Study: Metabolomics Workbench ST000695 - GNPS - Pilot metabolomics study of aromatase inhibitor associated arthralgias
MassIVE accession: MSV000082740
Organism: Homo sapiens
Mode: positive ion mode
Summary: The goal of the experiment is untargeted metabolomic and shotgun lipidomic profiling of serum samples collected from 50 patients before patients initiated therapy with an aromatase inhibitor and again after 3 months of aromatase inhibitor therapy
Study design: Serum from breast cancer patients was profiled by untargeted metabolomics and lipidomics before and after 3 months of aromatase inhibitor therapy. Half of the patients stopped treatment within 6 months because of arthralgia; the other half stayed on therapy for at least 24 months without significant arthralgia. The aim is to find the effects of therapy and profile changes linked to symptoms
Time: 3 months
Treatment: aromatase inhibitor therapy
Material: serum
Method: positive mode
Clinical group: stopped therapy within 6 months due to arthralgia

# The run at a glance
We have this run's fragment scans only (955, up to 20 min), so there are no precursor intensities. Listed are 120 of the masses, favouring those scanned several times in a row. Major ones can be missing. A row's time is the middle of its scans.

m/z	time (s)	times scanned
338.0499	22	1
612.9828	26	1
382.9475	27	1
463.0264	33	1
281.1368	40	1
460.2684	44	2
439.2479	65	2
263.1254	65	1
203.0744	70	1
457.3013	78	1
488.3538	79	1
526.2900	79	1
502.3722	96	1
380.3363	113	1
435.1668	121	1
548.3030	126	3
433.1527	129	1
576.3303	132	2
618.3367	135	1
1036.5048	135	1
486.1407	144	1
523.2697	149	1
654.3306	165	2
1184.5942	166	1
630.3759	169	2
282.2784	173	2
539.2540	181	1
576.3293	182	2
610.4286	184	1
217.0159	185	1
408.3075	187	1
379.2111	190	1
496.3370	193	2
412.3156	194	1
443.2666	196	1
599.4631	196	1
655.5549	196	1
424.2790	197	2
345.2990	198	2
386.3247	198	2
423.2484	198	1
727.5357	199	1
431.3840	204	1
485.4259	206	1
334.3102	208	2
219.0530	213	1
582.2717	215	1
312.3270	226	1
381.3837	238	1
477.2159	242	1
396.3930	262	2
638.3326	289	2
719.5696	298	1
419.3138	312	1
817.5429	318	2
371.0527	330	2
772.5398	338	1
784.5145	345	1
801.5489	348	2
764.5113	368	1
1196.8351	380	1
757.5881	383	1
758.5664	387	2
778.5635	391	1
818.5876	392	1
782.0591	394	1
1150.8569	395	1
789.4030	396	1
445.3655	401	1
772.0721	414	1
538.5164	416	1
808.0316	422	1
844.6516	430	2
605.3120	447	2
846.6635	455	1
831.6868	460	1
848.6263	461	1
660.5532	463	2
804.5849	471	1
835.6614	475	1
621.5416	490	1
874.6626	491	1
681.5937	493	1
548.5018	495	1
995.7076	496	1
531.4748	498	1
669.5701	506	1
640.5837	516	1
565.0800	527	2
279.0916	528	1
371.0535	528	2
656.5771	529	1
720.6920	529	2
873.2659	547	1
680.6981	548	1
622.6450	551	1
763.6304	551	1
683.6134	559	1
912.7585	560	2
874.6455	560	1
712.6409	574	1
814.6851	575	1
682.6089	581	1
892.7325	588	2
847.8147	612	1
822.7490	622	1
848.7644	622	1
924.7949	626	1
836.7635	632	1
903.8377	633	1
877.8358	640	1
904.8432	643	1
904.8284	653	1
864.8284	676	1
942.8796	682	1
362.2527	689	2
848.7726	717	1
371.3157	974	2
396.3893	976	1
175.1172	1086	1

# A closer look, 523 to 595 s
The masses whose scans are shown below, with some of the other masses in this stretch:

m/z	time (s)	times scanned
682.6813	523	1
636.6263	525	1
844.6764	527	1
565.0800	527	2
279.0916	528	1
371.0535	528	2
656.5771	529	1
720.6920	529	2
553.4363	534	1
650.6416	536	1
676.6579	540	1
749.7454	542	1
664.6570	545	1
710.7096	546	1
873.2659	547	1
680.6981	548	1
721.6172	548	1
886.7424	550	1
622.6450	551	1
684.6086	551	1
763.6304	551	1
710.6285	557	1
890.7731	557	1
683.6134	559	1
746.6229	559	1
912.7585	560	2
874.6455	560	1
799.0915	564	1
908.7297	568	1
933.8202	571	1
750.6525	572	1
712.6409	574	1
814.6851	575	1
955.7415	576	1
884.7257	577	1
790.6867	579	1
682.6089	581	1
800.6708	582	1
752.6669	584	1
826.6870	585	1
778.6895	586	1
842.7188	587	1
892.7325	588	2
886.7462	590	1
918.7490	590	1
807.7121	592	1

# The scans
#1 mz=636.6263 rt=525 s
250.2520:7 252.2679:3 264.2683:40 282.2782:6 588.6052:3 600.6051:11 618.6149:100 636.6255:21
Cer 18:1;O2/23:0, C41H81NO3, [M+H]+; ceramide by its class-specific fragments. Double-bond positions are not determined.

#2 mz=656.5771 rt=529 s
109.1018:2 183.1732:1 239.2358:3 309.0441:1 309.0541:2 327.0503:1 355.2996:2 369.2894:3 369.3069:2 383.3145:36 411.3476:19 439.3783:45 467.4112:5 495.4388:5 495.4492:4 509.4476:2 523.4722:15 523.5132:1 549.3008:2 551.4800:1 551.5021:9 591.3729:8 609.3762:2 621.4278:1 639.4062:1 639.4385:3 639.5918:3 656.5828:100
Fragment formulas: 439.3783 C27H51O4+, 411.3476 C25H47O4+, 383.3145 C23H43O4+. triacylglycerol; TG 36:0; C39H74O6; [M+NH4]+.

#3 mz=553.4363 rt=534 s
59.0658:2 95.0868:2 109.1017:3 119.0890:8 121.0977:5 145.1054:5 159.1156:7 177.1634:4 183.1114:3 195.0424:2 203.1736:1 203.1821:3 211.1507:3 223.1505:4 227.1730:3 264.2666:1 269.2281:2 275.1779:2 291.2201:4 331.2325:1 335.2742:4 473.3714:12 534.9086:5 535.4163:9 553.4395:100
Ion formula probably C40H57O+. This scan alone may not settle the call.

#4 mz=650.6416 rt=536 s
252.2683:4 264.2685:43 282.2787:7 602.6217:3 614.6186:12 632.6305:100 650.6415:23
Assigned ions: 632.6305 C42H82NO2+, 264.2685 C18H34N+. Fragments are those of a ceramide. Mass fits Cer 18:1;O2/24:0, C42H83NO3, as [M+H]+.

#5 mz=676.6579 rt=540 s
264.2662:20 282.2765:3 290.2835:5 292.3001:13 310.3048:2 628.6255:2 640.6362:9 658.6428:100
Ion formula C44H86NO3+; adduct and structure open. This scan alone may not settle the call.

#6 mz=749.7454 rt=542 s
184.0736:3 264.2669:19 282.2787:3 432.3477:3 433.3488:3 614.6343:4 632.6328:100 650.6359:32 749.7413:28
Lipid Cer 48:2;O2 (C48H93NO3, [M+NH4]+); chains and positions are not fixed.

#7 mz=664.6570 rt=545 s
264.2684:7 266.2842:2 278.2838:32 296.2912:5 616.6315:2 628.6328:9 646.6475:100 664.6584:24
Likely formula C43H85NO3 ([M+H]+, ion C43H86NO3+). Likely class: Sphingolipids.

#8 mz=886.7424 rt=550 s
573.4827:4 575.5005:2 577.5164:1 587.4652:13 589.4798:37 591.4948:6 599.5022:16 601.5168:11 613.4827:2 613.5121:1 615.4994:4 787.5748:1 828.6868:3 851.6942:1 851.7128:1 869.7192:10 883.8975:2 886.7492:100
Ion formula probably C55H100NO7+.

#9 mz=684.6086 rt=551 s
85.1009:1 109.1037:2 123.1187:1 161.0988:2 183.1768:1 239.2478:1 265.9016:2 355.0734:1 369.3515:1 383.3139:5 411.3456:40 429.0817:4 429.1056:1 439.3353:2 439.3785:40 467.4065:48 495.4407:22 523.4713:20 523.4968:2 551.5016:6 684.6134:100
[M+NH4]+ of TG 38:0, C41H78O6 (rule-based lipid annotation).

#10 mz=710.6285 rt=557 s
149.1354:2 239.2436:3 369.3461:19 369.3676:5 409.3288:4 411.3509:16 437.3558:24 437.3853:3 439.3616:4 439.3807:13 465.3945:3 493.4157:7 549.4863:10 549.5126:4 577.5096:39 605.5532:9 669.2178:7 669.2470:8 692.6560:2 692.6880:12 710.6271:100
Ion formula probably C43H84NO6+. This scan alone may not settle the call.

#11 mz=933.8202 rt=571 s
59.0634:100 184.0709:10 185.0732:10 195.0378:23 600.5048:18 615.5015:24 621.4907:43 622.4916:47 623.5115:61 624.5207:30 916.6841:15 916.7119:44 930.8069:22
Ion formula probably C57H109N2O7+. This ion alone may not settle the call.

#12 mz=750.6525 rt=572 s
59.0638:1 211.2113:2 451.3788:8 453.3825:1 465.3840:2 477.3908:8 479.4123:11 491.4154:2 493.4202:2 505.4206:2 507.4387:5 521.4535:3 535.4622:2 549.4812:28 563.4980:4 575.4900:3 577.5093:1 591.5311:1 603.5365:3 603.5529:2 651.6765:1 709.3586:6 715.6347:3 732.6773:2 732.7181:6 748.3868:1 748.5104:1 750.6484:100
Peaks explained: 479.4123 C30H55O4+, 477.3908 C30H53O4+, 451.3788 C28H51O4+. Lipid: TG 43:2 (C46H84O6, [M+NH4]+).

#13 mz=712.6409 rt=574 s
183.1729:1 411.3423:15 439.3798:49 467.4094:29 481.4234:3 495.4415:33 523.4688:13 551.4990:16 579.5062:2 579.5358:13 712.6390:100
Peaks explained: 495.4415 C31H59O4+, 439.3798 C27H51O4+. [M+NH4]+ of TG 40:0, C43H82O6 (rule-based lipid annotation). Only the total of carbons and double bonds is known.

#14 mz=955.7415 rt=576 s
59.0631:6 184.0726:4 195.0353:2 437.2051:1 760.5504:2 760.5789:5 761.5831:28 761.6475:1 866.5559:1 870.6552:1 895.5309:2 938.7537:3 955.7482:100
Ion formula probably C61H99N2O6+. This ion alone may not settle the call.

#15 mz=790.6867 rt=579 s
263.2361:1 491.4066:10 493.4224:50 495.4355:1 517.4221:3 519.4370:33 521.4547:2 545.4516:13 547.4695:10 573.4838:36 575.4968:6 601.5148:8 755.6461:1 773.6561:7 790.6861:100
Fragment formulas: 547.4695 C35H63O4+, 517.4221 C33H57O4+, 493.4224 C31H57O4+, 491.4066 C31H55O4+. Lipid: TG 46:3 (C49H88O6, [M+NH4]+).

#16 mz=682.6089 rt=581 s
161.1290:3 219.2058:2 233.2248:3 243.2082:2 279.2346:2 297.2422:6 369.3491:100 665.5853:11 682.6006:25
Lipid CE 18:2;O (C45H76O3, [M+NH4]+); chains and positions are not fixed.

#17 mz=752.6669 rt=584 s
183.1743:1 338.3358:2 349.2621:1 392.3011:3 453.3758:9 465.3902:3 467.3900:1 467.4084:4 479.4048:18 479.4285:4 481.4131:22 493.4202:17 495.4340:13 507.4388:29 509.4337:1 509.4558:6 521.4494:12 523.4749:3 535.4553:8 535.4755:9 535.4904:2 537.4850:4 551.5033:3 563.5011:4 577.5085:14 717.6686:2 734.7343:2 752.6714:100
Assigned ions: 563.5011 C36H67O4+, 535.4755 C34H63O4+, 509.4558 C32H61O4+, 507.4388 C32H59O4+. Ion formula C46H90NO6+; adduct and structure open. Likely class: Glycerolipids.

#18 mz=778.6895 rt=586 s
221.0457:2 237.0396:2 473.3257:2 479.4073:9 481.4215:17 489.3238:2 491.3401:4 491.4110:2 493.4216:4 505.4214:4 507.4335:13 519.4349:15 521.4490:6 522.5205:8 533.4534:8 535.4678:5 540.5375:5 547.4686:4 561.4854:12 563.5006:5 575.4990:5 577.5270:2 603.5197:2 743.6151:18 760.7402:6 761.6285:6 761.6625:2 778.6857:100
Level 4: C48H92NO6+.

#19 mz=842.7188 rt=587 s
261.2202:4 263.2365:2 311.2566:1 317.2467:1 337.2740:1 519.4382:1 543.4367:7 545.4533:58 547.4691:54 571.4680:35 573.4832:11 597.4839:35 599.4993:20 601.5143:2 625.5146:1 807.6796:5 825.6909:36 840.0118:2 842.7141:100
Fragment formulas: 597.4839 C39H65O4+, 547.4691 C35H63O4+, 545.4533 C35H61O4+, 261.2202 C18H29O+. Level 3: TG 50:5 | C53H92O6 | [M+NH4]+.

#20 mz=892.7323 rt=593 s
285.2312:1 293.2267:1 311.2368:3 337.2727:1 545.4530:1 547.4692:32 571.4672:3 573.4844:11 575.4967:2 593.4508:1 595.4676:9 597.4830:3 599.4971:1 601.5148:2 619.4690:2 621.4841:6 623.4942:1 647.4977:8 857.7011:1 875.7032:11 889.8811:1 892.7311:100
Level 4: C57H98NO6+.

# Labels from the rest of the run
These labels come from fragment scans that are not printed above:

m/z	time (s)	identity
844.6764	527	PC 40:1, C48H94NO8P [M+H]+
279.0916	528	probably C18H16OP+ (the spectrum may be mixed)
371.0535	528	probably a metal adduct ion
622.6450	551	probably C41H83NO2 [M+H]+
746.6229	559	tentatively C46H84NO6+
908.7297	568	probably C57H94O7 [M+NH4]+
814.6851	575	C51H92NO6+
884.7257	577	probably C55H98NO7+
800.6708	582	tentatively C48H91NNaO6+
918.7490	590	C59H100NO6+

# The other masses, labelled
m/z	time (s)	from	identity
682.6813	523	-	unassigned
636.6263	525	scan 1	Cer 18:1;O2/23:0, C41H81NO3 [M+H]+
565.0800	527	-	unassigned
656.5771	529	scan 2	TG 36:0, C39H74O6 [M+NH4]+
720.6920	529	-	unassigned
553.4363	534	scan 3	tentatively C40H57O+
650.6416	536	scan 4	Cer 18:1;O2/24:0, C42H83NO3 [M+H]+
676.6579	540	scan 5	probably C44H86NO3+
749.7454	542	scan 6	Cer 48:2;O2, C48H93NO3 [M+NH4]+
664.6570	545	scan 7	probably C43H85NO3 [M+H]+
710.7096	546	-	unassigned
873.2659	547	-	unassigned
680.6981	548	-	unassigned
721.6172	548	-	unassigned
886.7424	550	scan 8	tentatively C55H100NO7+
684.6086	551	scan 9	TG 38:0, C41H78O6 [M+NH4]+
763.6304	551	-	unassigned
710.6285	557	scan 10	tentatively C43H84NO6+
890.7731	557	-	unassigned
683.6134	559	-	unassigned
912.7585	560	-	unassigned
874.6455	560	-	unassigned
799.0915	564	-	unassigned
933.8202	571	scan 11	tentatively C57H109N2O7+
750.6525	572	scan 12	TG 43:2, C46H84O6 [M+NH4]+
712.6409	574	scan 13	TG 40:0, C43H82O6 [M+NH4]+
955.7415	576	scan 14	tentatively C61H99N2O6+
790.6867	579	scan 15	TG 46:3, C49H88O6 [M+NH4]+
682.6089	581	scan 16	CE 18:2;O, C45H76O3 [M+NH4]+
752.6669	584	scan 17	C46H90NO6+
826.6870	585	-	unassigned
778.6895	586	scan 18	C48H92NO6+
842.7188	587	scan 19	TG 50:5, C53H92O6 [M+NH4]+
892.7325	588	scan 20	C57H98NO6+
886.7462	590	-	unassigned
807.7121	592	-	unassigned